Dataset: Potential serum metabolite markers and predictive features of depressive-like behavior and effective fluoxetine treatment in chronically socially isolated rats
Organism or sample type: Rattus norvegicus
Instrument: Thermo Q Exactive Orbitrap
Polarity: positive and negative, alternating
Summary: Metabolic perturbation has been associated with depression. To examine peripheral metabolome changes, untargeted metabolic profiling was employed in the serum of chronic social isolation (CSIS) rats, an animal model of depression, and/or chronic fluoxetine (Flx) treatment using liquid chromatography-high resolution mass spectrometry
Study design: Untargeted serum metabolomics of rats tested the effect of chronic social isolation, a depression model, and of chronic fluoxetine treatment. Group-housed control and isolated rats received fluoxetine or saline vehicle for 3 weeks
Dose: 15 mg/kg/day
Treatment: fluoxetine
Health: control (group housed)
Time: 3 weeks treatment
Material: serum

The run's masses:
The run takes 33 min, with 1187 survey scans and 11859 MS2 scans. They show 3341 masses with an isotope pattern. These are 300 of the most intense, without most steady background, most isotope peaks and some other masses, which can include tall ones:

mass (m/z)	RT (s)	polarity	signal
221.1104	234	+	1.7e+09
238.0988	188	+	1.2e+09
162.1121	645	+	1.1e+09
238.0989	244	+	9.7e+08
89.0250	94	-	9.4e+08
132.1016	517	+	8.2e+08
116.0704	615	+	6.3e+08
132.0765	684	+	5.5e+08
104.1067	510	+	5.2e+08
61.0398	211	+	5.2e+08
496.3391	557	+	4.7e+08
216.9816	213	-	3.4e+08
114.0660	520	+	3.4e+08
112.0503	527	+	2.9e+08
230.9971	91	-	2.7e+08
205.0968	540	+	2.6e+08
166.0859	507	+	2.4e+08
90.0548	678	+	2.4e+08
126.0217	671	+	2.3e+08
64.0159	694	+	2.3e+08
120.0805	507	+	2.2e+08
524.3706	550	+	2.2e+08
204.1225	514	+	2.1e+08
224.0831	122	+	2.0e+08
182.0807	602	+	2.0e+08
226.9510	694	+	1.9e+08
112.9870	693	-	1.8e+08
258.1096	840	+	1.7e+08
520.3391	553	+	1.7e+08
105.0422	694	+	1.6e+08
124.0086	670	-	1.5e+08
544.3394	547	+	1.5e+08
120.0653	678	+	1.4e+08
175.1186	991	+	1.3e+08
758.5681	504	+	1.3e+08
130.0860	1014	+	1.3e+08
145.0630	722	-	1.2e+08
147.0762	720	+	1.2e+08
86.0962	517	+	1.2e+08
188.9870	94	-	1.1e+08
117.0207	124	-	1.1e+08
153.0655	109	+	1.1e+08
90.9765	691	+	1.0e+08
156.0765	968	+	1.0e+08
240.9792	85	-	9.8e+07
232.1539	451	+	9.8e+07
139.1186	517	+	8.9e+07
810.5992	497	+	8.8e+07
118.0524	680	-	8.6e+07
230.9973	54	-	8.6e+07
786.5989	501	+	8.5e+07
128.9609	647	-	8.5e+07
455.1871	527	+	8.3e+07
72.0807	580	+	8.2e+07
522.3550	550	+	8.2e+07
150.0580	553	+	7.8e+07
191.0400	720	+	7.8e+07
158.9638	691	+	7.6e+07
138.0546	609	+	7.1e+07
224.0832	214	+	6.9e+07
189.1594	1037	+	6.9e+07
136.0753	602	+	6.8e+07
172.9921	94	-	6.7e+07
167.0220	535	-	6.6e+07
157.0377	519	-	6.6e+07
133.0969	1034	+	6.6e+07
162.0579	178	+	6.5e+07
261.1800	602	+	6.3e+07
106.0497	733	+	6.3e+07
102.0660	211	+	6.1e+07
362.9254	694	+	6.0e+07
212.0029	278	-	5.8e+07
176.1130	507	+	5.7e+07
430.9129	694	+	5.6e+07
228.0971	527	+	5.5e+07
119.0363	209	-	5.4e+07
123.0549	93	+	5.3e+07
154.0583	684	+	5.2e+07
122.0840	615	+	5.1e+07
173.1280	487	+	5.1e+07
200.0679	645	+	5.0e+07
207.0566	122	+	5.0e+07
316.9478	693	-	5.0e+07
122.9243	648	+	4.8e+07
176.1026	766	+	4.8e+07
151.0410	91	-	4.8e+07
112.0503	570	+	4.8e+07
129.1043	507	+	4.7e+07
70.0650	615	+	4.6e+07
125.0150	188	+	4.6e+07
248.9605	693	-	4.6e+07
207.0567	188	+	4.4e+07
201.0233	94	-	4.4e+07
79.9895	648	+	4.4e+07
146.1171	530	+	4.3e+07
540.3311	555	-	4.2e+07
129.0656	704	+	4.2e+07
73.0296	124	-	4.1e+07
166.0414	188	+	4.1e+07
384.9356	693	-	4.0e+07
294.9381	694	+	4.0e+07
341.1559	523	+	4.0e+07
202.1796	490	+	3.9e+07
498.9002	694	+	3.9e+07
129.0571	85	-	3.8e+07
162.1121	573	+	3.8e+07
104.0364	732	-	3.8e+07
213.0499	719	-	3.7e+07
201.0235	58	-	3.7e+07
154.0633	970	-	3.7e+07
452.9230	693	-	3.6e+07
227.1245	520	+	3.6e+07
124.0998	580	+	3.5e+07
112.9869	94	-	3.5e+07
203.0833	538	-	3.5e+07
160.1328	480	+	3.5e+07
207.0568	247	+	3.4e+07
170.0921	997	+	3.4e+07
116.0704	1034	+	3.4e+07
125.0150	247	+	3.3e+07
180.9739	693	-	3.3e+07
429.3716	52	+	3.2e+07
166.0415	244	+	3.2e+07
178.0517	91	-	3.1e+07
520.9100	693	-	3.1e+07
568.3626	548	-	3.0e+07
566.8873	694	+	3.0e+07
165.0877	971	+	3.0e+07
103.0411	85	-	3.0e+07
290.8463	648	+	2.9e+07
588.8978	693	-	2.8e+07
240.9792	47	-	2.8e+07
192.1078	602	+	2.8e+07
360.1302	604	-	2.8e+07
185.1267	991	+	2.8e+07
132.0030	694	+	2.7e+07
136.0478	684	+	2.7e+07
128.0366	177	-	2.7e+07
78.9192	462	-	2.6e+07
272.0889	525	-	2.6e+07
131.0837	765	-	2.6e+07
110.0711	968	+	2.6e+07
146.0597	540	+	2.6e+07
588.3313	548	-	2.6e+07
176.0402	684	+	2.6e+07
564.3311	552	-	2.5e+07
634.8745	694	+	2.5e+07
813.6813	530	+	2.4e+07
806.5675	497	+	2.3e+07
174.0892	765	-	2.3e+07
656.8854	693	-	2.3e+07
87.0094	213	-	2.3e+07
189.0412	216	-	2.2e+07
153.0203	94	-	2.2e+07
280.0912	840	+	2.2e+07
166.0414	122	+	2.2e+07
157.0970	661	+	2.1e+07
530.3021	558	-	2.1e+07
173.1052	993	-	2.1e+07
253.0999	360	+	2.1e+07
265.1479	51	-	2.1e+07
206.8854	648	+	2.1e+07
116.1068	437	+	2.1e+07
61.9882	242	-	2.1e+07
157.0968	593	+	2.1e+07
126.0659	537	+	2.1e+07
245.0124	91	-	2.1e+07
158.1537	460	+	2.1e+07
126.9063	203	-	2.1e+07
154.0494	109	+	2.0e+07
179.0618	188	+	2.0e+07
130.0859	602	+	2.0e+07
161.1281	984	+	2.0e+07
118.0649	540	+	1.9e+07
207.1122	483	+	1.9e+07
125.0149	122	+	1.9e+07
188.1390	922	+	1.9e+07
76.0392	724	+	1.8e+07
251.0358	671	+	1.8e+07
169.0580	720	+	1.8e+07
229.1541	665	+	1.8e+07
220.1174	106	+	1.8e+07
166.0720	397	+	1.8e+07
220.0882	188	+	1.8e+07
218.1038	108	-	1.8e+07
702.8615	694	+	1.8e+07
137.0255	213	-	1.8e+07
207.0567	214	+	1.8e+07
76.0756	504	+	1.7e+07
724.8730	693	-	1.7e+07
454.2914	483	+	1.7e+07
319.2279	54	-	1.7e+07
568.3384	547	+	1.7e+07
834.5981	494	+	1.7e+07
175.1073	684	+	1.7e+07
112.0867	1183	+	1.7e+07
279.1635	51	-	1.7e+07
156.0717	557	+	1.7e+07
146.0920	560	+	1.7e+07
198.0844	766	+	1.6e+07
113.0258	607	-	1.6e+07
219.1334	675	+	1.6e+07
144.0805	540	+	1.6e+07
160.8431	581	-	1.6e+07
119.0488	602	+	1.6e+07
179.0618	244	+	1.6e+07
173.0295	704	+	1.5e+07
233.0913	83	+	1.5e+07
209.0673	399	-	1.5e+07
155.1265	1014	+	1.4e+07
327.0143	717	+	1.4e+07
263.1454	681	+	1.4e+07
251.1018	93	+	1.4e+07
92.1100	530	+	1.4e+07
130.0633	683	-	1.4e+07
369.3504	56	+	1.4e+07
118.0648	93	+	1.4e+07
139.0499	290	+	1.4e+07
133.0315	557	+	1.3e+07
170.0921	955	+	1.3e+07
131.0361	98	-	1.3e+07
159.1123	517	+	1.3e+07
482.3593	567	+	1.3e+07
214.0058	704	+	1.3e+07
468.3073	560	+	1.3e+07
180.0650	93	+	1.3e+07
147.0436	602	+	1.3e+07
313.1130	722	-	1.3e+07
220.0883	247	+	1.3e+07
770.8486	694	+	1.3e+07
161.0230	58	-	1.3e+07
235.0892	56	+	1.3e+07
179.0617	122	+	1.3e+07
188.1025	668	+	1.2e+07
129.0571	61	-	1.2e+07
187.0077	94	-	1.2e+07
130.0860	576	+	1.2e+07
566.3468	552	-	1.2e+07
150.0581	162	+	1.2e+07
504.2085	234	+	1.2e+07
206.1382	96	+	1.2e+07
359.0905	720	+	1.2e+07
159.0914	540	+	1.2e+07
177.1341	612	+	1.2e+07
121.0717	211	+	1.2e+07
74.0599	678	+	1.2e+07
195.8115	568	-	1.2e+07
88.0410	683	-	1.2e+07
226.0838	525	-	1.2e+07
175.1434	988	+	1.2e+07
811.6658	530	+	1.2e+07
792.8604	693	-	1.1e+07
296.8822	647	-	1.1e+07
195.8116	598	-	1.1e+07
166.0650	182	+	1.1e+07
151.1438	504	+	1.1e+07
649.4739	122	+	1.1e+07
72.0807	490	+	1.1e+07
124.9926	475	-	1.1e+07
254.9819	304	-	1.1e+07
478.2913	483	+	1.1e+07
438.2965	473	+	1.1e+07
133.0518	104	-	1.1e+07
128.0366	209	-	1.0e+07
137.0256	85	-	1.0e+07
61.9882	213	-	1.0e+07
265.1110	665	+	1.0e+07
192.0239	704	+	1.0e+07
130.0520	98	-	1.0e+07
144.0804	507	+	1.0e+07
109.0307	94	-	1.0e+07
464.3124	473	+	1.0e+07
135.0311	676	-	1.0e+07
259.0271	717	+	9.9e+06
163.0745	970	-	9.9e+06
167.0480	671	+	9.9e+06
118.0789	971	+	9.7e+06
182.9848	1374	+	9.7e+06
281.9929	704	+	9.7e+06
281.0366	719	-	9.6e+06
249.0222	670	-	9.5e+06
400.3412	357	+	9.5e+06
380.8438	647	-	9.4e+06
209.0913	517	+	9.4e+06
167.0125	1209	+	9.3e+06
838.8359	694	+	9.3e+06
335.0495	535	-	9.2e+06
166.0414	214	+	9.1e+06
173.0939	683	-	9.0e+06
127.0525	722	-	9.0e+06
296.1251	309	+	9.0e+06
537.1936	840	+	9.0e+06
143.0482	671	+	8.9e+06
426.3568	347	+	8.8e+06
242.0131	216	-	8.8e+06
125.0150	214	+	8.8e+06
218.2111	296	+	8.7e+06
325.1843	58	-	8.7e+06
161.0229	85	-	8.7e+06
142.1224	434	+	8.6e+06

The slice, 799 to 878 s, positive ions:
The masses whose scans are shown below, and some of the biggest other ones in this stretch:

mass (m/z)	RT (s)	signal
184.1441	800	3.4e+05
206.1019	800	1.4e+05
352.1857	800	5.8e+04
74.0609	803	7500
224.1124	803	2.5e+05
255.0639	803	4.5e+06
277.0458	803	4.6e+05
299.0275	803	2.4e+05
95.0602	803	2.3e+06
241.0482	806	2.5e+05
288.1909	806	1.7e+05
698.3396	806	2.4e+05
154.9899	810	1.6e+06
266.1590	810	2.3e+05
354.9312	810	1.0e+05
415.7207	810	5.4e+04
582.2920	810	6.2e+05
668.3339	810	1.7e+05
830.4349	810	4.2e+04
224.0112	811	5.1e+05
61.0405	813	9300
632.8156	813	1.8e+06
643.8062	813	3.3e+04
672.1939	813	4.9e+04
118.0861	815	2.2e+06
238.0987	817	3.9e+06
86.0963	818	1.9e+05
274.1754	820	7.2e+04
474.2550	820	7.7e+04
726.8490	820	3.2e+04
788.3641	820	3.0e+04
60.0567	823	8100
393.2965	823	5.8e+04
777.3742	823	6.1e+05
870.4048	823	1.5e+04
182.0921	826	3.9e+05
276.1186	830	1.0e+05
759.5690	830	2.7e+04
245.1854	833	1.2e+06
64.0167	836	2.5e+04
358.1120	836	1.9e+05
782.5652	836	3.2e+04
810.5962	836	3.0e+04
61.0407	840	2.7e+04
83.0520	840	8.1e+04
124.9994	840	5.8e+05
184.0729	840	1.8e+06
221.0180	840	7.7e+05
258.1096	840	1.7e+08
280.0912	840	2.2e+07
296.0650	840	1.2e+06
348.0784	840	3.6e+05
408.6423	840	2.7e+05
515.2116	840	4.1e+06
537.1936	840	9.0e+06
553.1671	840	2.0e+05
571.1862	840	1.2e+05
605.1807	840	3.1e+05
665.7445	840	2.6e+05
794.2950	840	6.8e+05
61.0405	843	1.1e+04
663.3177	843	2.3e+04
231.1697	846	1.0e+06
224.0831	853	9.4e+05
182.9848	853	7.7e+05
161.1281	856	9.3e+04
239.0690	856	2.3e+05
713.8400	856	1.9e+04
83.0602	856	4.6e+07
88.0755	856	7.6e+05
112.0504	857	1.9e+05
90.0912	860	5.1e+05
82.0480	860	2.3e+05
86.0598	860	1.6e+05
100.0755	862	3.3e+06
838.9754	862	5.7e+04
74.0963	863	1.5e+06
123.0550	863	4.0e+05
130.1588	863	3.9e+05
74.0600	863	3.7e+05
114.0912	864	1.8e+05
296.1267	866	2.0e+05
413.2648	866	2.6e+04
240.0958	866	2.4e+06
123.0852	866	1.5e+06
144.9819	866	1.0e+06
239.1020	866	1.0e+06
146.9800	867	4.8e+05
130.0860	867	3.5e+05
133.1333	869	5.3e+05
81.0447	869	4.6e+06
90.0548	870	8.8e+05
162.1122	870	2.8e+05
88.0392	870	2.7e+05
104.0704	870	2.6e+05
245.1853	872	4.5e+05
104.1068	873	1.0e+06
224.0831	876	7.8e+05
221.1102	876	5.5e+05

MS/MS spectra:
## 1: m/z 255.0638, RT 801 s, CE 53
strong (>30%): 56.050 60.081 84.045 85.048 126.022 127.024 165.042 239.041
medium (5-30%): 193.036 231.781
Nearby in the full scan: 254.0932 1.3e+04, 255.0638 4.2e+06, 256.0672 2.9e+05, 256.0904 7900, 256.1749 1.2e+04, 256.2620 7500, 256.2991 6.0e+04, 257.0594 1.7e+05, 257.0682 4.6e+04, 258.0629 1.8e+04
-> Likely Glutaurine, NC(CCC(=O)NCCS(=O)(=O)O)C(=O)O (C7H14N2O6S, [M+H]+). Confidence 0.73.
Ranked candidates for C7H14N2O6S [M+H]+:
- Glutaurine, NC(CCC(=O)NCCS(=O)(=O)O)C(=O)O: 73%
- 4-amino-5-oxo-5-(2-sulfoethylamino)pentanoic acid, NC(CCC(=O)O)C(=O)NCCS(=O)(=O)O: 6%
- other: 21%
Fragment ions:
- 126.022 C2H8NO3S+
- 84.045 C4H6NO+
- 60.081 C3H10N+
- 56.050 C3H6N+

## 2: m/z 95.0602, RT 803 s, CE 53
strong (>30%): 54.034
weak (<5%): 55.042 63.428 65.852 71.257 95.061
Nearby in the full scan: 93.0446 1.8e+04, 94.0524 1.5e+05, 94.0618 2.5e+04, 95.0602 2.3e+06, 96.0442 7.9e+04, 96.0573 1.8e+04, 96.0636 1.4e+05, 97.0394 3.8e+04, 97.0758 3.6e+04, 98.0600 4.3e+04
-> Composition C5H7N2+; not identified further. Confidence 1.00.
Fragment ions:
- 95.061 C5H7N2+ precursor
- 54.034 C3H4N+

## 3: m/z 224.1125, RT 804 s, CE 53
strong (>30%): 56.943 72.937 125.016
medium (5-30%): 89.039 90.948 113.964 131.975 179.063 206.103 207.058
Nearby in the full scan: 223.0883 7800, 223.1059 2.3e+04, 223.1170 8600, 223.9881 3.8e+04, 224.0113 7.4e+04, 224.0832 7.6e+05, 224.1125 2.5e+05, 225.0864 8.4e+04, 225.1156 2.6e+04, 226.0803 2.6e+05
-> Ion formula probably C8H18NO6+. Another ion of the same compound would help confirm this. Much of the strong signal is not assigned to this ion. The spectrum may be mixed.

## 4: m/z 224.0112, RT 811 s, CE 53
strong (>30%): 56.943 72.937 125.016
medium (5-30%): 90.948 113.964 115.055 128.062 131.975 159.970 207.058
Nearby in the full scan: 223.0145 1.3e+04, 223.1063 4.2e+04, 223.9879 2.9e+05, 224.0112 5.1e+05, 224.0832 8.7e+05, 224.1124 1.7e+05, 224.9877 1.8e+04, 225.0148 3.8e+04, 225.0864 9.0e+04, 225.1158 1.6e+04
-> No confident formula. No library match. The spectrum may be mixed.

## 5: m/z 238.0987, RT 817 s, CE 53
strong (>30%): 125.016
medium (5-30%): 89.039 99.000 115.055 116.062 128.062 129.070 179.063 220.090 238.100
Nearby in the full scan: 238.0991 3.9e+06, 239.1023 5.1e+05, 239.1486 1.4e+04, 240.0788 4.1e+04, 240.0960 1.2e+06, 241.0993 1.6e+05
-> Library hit: Ketamine; C13H16ClNO; [M+H]+; CNC1(c2ccccc2Cl)CCCCC1=O.
Fragment ions:
- 238.100 C13H17ClNO+ precursor
- 129.070 C10H9+
- 128.062 C10H8+•
- 125.016 C7H6Cl+ chlorobenzyl
- 115.055 C9H7+
- 99.000 C5H4Cl+
- 89.039 C7H5+

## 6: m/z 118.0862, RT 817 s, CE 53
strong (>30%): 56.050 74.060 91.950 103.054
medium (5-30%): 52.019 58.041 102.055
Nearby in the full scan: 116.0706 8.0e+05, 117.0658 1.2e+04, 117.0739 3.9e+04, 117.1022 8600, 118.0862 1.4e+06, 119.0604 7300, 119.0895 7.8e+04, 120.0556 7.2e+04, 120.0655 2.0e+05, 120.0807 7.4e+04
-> Composition C5H12NO2+; not identified further. Confidence 0.99.
Fragment ions:
- 102.055 C4H8NO2+
- 74.060 C3H8NO+
- 56.050 C3H6N+
- 52.019 C3H2N+

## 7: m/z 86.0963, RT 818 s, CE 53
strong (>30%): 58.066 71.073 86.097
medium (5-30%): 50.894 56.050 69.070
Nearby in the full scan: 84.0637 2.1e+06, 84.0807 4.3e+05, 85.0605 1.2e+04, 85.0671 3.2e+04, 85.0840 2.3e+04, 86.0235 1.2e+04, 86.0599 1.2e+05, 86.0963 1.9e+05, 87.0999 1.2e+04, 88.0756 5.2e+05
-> Composition C5H12N+; not identified further. Confidence 1.00.
Fragment ions:
- 86.097 C5H12N+ precursor
- 69.070 C5H9+
- 58.066 C3H8N+
- 56.050 C3H6N+

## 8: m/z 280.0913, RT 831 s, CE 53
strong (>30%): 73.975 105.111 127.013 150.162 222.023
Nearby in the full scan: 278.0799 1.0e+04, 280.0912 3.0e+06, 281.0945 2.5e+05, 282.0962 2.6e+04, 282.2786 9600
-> Composition C8H20NNaO6P+; not identified further. A better scan would help confirm this. Much of the strong signal is not assigned to this ion.

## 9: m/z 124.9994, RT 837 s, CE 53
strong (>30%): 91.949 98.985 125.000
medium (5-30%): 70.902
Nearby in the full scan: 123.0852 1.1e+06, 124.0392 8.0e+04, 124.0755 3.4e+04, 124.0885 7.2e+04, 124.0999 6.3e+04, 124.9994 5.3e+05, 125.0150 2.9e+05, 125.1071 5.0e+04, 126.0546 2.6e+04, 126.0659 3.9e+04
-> Ion formula probably C2H6O4P+. A better scan would help confirm this.

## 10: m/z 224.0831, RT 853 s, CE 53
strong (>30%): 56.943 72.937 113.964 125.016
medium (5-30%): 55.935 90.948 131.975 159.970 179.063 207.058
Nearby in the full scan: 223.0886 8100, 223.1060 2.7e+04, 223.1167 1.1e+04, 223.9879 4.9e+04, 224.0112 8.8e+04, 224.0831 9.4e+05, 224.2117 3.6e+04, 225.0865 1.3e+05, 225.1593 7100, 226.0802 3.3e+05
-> Composition C12H15ClNO+; not identified further. Much of the strong signal is not assigned to this ion.

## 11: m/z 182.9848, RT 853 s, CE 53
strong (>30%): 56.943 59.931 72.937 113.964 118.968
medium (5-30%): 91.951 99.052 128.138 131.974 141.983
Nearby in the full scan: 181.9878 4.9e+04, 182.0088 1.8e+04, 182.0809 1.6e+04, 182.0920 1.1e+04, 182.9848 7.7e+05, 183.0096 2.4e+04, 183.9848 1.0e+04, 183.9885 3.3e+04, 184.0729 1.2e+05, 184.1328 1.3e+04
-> Likely inorganic or metal-containing ion. Confidence 0.80.

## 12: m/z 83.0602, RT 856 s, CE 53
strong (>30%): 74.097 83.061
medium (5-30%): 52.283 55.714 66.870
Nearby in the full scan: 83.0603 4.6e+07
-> Composition C4H7N2+; not identified further. A better scan would help confirm this.

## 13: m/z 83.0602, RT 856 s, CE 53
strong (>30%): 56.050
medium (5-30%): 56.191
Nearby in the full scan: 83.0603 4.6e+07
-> Ion C4H7N2+, likely [M+H]+ of C4H6N2; structure open. A better scan would help confirm this. Confidence 0.81.
Ranked candidates for C4H6N2 [M+H]+:
- Fomepizole, Cc1cn[nH]c1: 19%
- 1-Methylimidazole, Cn1ccnc1: 4%
- other: 77%
Fragment ions:
- 56.050 C3H6N+

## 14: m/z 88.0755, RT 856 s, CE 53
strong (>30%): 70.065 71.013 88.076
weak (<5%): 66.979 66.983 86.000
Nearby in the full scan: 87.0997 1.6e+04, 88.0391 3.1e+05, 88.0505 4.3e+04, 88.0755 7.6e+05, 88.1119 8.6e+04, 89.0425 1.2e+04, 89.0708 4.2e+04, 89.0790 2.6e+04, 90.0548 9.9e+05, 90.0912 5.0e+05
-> Ion C4H10NO+, likely [M+H]+ of C4H9NO; structure open.

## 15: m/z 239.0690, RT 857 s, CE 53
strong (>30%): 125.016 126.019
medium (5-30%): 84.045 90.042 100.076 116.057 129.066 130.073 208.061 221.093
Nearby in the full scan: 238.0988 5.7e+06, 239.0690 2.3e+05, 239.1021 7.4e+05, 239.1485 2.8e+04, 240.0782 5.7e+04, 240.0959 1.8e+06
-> No confident formula. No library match. The spectrum may be mixed.

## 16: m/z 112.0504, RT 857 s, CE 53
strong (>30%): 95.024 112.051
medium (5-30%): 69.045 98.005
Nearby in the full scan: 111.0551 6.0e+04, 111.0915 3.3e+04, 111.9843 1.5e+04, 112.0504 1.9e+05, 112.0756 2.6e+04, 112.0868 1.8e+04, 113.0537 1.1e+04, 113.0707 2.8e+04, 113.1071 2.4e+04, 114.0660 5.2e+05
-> Ion C4H6N3O+, likely [M+H]+ of C4H5N3O; structure open. Confidence 0.81.
Ranked candidates for C4H5N3O [M+H]+:
- Cytosine, N=c1ccnc(O)[nH]1: 41%
- Imexon, NC1=NC(=O)N2CC12: 9%
- 1H-Imidazole-4-carboxamide, NC(=O)c1cnc[nH]1: 3%
- other: 47%
Fragment ions:
- 112.051 C4H6N3O+ precursor
- 95.024 C4H3N2O+
- 69.045 C3H5N2+

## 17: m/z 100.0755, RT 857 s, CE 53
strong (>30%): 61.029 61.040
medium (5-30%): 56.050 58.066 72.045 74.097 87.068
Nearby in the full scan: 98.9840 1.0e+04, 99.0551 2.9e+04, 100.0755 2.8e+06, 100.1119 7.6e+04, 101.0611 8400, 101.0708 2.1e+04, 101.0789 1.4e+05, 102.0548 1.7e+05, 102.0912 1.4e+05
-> Composition C5H10NO+; not identified further. Much of the strong signal is not assigned to this ion.

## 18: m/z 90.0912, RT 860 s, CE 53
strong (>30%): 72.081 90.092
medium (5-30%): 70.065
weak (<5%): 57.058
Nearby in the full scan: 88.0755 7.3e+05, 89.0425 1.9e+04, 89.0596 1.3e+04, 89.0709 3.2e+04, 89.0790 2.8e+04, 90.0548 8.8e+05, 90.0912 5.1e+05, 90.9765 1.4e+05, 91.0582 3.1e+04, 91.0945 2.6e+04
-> [M+H]+ of C4H11NO; best candidate, uncertain: Dimethylethanolamine, CN(C)CCO. Confidence 0.58. Likely class: Organonitrogen compounds. The spectrum may be mixed.
Ranked candidates for C4H11NO [M+H]+:
- Dimethylethanolamine, CN(C)CCO: 58%
- other: 42%
Fragment ions:
- 90.092 C4H12NO+ precursor
- 72.081 C4H10N+

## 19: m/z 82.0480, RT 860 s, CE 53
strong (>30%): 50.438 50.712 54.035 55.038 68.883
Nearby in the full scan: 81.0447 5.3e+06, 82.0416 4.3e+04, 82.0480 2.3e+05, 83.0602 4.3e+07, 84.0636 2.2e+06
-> Composition C4H5N2+; not identified further. The selected precursor is its M+1 isotope peak.

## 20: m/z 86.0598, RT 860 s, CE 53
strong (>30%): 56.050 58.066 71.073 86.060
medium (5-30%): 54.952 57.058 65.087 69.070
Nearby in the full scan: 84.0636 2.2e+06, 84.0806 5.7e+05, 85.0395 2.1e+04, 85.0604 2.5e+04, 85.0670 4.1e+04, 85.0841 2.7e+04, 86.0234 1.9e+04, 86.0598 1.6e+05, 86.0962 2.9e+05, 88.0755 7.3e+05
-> Ion C4H8NO+, likely [M+H]+ of C4H7NO; structure open. The spectrum may be mixed.

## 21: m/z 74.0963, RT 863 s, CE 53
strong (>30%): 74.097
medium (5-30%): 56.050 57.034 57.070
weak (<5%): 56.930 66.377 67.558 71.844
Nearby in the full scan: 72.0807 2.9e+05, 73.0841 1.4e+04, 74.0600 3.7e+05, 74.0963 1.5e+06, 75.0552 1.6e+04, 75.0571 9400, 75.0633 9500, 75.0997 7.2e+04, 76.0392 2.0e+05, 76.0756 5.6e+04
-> Composition C4H12N+; not identified further.

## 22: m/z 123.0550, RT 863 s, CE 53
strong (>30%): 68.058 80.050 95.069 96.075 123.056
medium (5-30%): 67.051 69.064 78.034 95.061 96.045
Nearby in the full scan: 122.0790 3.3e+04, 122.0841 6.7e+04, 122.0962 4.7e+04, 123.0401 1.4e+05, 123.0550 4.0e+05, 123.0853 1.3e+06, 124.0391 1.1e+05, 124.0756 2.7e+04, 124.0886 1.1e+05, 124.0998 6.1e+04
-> Composition C6H7N2O+; not identified further. The spectrum may be mixed.

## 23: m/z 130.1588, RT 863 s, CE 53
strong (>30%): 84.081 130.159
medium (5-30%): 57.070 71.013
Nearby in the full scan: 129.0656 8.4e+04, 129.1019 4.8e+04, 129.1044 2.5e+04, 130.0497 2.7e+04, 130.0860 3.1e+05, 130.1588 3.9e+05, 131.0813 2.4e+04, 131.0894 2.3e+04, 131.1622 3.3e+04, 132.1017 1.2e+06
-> Composition C8H20N+; not identified further.

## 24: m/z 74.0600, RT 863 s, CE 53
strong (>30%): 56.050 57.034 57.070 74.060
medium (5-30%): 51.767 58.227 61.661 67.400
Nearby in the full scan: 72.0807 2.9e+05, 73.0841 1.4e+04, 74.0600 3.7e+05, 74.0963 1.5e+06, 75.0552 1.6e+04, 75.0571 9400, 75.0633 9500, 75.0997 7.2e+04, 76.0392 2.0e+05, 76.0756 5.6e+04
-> Ion C3H8NO+, likely [M+H]+ of C3H7NO; structure open. Confidence 0.90. The spectrum may be mixed.
Ranked candidates for C3H7NO [M+H]+:
- Aminoacetone, CC(=O)CN: 32%
- other: 68%
Fragment ions:
- 74.060 C3H8NO+ precursor
- 57.034 C3H5O+
- 56.050 C3H6N+

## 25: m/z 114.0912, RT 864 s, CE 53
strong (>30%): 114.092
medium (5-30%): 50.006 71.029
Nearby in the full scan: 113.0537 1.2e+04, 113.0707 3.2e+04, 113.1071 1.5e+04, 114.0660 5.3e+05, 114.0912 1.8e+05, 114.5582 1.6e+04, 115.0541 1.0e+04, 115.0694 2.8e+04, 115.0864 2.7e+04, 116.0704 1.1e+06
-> Composition C6H12NO+; not identified further. A better scan would help confirm this. The spectrum may be mixed.

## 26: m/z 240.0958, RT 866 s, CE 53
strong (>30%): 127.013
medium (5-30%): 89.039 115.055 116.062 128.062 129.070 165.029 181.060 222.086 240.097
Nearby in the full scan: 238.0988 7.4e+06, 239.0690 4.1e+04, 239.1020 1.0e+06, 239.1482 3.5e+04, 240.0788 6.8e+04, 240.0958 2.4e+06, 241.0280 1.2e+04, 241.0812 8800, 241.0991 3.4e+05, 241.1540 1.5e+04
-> Composition C13H17ClNO+; not identified further. The selected precursor is its M+2 isotope peak.

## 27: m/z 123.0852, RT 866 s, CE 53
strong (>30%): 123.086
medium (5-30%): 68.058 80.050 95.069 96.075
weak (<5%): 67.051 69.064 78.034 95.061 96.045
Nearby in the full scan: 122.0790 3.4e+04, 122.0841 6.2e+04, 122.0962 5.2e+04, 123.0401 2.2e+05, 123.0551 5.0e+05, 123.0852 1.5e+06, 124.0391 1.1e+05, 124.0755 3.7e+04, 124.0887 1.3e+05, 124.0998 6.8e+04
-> Losses from the precursor: HCN to 96.075. No confident formula. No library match.

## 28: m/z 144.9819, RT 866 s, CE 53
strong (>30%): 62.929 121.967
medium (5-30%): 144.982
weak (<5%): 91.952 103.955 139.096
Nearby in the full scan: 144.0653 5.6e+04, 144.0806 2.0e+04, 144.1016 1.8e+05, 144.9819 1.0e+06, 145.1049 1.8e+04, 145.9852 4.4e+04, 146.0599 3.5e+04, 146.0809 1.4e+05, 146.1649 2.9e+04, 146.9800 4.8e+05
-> Likely inorganic or metal-containing ion. Confidence 0.80.

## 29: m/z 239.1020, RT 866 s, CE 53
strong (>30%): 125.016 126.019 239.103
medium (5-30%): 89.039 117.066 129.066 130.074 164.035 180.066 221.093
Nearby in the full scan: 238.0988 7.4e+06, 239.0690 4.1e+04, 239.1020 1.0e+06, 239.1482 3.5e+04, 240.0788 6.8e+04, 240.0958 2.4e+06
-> Composition C13H17ClNO+; not identified further. The selected precursor is its M+1 isotope peak.

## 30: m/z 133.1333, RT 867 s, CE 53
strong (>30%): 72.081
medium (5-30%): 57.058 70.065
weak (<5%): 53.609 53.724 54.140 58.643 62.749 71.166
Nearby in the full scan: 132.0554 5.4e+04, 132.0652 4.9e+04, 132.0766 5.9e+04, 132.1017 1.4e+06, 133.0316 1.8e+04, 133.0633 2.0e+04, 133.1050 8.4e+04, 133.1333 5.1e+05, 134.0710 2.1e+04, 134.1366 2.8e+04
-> Ion C6H17N2O+, likely [M+H]+ of C6H16N2O; structure open. Confidence 0.87.
Ranked candidates for C6H16N2O [M+H]+:
- 2-(dimethylamino)-N,N-dimethylethanamine oxide, CN(C)CC[N+](C)(C)[O-] (in silico): 6%
- 2-[2-(dimethylamino)ethoxy]ethanamine, CN(C)CCOCCN: 5%
- other: 89%
Fragment ions:
- 72.081 C4H10N+
- 70.065 C4H8N+

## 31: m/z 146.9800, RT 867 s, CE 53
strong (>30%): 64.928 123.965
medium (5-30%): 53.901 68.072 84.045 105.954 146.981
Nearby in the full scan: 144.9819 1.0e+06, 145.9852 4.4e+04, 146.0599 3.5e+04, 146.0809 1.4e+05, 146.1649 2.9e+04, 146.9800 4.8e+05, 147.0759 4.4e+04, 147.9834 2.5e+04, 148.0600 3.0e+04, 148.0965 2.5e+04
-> Likely inorganic or metal-containing ion. Confidence 0.80.

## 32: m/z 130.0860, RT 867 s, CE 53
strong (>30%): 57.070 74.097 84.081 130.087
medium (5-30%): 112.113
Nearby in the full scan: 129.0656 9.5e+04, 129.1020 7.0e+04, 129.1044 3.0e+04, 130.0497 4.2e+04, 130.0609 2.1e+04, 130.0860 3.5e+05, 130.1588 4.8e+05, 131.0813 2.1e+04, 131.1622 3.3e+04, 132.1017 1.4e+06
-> Composition C6H12NO2+; not identified further. Confidence 1.00.
Ranked candidates for C6H11NO2 [M+H]+:
- Pipecolic acid, O=C(O)C1CCCCN1: 10%
- other: 90%
Fragment ions:
- 130.087 C6H12NO2+ precursor
- 84.081 C5H10N+
- 74.097 C4H12N+
- 57.070 C4H9+

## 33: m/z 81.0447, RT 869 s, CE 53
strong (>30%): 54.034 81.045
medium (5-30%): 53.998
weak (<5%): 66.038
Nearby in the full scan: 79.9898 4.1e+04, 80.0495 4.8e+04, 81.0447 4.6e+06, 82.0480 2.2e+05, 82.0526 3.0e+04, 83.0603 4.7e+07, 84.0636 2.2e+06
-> Ion C4H5N2+, likely [M+H]+ of C4H4N2; structure open. Confidence 0.71.
Ranked candidates for C4H4N2 [M+H]+:
- Pyrimidine, c1cncnc1: 37%
- Pyrazine, c1cnccn1: 26%
- Pyridazine, c1ccnnc1: 5%
- other: 32%
Fragment ions:
- 81.045 C4H5N2+ precursor
- 54.034 C3H4N+

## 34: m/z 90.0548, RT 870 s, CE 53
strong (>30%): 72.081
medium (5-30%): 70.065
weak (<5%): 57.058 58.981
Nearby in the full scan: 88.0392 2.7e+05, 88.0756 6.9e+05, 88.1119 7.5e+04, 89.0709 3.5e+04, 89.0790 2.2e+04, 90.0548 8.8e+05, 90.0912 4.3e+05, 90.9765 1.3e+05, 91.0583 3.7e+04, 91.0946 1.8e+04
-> Composition C3H8NO2+; not identified further. Much of the strong signal is not assigned to this ion.

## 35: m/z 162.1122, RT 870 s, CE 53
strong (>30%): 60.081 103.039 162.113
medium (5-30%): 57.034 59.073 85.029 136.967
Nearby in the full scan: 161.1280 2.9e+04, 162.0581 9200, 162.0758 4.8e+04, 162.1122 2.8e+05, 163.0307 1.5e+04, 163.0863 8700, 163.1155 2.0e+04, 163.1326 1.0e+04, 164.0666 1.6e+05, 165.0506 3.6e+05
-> Composition C7H16NO3+; not identified further. Confidence 1.00.
Fragment ions:
- 162.113 C7H16NO3+ precursor
- 103.039 C4H7O3+
- 85.029 C4H5O2+
- 60.081 C3H10N+
- 57.034 C3H5O+

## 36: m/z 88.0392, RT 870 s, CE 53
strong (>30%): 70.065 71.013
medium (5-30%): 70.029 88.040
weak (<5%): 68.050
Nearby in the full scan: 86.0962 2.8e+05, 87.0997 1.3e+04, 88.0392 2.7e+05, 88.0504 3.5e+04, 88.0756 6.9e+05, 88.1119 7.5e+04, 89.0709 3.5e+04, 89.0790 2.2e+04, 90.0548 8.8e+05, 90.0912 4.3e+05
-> Composition C3H6NO2+; not identified further. Confidence 0.99.
Fragment ions:
- 88.040 C3H6NO2+ precursor
- 71.013 C3H3O2+
- 70.029 C3H4NO+

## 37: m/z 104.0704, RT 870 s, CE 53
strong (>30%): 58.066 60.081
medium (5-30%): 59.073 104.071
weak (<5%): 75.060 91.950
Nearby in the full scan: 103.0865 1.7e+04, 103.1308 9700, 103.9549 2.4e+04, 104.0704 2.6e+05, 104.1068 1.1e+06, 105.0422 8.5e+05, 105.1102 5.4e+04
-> Ion C4H10NO2+, likely [M+H]+ of C4H9NO2; structure open. Confidence 0.74. The spectrum may be mixed.
Fragment ions:
- 104.071 C4H10NO2+ precursor
- 60.081 C3H10N+
- 58.066 C3H8N+

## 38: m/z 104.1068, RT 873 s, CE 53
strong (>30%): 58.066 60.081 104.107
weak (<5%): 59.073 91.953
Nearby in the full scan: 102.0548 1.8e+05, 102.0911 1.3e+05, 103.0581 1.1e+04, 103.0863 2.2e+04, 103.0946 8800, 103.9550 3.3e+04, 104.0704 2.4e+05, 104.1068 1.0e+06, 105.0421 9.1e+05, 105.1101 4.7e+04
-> [M]+ of C5H14NO: Choline, C[N+](C)(C)CCO. Confidence 0.92.
Ranked candidates for C5H14NO [M]+:
- Choline, C[N+](C)(C)CCO: 92%
- other: 8%
Fragment ions:
- 104.107 C5H14NO+ precursor
- 60.081 C3H10N+ protonated trimethylamine
- 58.066 C3H8N+ dimethyliminium

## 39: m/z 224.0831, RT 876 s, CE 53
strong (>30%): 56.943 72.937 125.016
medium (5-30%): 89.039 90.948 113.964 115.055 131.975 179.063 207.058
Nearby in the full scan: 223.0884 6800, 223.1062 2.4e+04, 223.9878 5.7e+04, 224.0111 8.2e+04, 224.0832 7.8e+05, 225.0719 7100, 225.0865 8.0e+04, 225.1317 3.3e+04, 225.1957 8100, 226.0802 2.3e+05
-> Composition C12H15ClNO+; not identified further. Much of the strong signal is not assigned to this ion.

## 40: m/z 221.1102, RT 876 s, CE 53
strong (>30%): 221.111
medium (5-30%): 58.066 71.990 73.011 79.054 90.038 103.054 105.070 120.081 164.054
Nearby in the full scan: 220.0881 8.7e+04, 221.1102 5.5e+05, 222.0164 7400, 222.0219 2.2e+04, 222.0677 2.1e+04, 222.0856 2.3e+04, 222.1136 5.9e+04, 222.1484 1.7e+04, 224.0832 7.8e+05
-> [M+H]+ of C12H16N2S; best candidate, uncertain: Xylazine, Cc1cccc(C)c1NC1=NCCCS1. Confidence 0.51.
Ranked candidates for C12H16N2S [M+H]+:
- Xylazine, Cc1cccc(C)c1NC1=NCCCS1: 51%
- other: 49%
Fragment ions:
- 221.111 C12H17N2S+ precursor
- 164.054 C9H10NS+
- 120.081 C8H10N+
- 105.070 C8H9+
- 103.054 C8H7+
- 90.038 C3H8NS+
- 79.054 C6H7+
- 73.011 C3H5S+
- 71.990 C2H2NS+
- 58.066 C3H8N+

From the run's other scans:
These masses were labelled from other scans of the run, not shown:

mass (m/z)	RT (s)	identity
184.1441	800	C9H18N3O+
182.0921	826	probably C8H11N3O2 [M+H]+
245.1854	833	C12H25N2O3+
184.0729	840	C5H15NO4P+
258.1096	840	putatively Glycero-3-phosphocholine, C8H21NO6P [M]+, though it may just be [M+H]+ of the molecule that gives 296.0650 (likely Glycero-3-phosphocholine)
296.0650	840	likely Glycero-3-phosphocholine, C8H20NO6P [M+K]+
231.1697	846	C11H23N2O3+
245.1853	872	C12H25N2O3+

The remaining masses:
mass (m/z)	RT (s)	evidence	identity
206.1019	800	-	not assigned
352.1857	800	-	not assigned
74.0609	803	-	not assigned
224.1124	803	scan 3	tentatively C8H18NO6+ (the spectrum may be mixed)
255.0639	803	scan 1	likely Glutaurine, C7H14N2O6S [M+H]+
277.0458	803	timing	probably [M+Na]+ of the molecule that gives 255.0639 (likely Glutaurine)
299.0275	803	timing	probably [M+2Na-H]+ of the molecule that gives 255.0639 (likely Glutaurine)
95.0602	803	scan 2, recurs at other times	C5H7N2+ (perhaps background, or a peak's tail)
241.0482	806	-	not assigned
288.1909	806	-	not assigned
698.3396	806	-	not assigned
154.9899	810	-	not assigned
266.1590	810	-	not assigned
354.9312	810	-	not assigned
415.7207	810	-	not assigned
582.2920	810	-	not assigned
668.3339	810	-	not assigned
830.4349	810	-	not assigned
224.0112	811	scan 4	not assigned
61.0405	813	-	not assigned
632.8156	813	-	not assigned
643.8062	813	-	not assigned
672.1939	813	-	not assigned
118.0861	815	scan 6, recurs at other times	C5H12NO2+ (perhaps background, or a peak's tail)
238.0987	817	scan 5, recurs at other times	putatively Ketamine, C13H16ClNO [M+H]+ (perhaps background, or a peak's tail)
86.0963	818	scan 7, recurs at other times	C5H12N+ (perhaps background, or a peak's tail)
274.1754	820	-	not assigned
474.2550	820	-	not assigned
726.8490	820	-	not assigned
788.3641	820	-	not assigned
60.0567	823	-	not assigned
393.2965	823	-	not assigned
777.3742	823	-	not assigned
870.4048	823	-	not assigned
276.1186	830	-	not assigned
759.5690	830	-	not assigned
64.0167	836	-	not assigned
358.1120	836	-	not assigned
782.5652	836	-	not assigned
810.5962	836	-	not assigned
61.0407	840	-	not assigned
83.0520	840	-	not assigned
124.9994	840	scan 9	tentatively C2H6O4P+
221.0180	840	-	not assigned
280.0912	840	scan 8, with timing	probably [M+Na]+ of the molecule that gives 296.0650 (likely Glycero-3-phosphocholine)
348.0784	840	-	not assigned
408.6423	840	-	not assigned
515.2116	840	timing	probably [2M+H]+ of the molecule that gives 296.0650 (likely Glycero-3-phosphocholine)
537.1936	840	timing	probably [2M+Na]+ of the molecule that gives 296.0650 (likely Glycero-3-phosphocholine)
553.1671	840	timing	probably [2M+K]+ of the molecule that gives 296.0650 (likely Glycero-3-phosphocholine)
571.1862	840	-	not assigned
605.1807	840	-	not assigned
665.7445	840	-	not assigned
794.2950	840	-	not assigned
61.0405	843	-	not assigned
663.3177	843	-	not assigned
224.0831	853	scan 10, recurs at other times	probably C12H15ClNO+ (the spectrum may be mixed) (perhaps background, or a peak's tail)
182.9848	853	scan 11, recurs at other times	probably an inorganic or metal-containing ion (perhaps background, or a peak's tail)
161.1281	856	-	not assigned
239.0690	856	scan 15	not assigned
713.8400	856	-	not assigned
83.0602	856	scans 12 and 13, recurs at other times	probably C4H6N2 [M+H]+ (perhaps background, or a peak's tail)
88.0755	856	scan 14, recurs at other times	probably C4H9NO [M+H]+ (perhaps background, or a peak's tail)
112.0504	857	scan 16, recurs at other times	probably C4H5N3O [M+H]+ (perhaps background, or a peak's tail)
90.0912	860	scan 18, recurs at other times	tentatively Dimethylethanolamine, C4H11NO [M+H]+ (the spectrum may be mixed) (perhaps background, or a peak's tail)
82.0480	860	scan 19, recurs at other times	perhaps an isotope peak of C4H5N2+ (perhaps background, or a peak's tail)
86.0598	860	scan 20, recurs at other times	probably C4H7NO [M+H]+ (the spectrum may be mixed) (perhaps background, or a peak's tail)
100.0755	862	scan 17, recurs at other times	probably C5H10NO+ (the spectrum may be mixed) (perhaps background, or a peak's tail)
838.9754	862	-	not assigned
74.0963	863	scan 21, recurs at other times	probably C4H12N+ (perhaps background, or a peak's tail)
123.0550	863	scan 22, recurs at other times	probably C6H7N2O+ (the spectrum may be mixed) (perhaps background, or a peak's tail)
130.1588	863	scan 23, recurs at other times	probably C8H20N+ (perhaps background, or a peak's tail)
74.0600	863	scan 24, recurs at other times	probably C3H7NO [M+H]+ (the spectrum may be mixed) (perhaps background, or a peak's tail)
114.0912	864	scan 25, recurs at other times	probably C6H12NO+ (the spectrum may be mixed) (perhaps background, or a peak's tail)
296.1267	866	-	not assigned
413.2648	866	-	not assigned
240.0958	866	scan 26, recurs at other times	perhaps an isotope peak of C13H17ClNO+ (perhaps background, or a peak's tail)
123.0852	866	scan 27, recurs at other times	not assigned (perhaps background, or a peak's tail)
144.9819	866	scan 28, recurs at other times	probably an inorganic or metal-containing ion (perhaps background, or a peak's tail)
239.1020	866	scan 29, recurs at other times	perhaps an isotope peak of C13H17ClNO+ (perhaps background, or a peak's tail)
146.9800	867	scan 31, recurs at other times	probably an inorganic or metal-containing ion (perhaps background, or a peak's tail)
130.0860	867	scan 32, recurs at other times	C6H12NO2+ (perhaps background, or a peak's tail)
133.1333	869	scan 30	probably C6H16N2O [M+H]+
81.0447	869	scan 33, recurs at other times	probably C4H4N2 [M+H]+ (perhaps background, or a peak's tail)
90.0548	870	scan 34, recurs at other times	probably C3H8NO2+ (the spectrum may be mixed) (perhaps background, or a peak's tail)
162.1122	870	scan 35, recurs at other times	C7H16NO3+ (perhaps background, or a peak's tail)
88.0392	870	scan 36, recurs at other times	C3H6NO2+ (perhaps background, or a peak's tail)
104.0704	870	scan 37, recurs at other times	probably C4H9NO2 [M+H]+ (the spectrum may be mixed) (perhaps background, or a peak's tail)
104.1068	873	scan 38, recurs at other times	Choline, C5H14NO [M]+ (perhaps background, or a peak's tail)
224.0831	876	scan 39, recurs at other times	probably C12H15ClNO+ (the spectrum may be mixed) (perhaps background, or a peak's tail)
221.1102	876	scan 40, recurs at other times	tentatively Xylazine, C12H16N2S [M+H]+ (perhaps background, or a peak's tail)

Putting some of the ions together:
- At 803 s, 3 masses probably come from one molecule, likely Glutaurine (C7H14N2O6S): 255.0639 [M+H]+, 277.0458 [M+Na]+ and 299.0275 [M+2Na-H]+.
- At 840 s, 5 masses probably come from one molecule, likely Glycero-3-phosphocholine (C8H20NO6P): 296.0650 [M+K]+, 280.0912 [M+Na]+, 515.2116 [2M+H]+, 537.1936 [2M+Na]+ and 553.1671 [2M+K]+.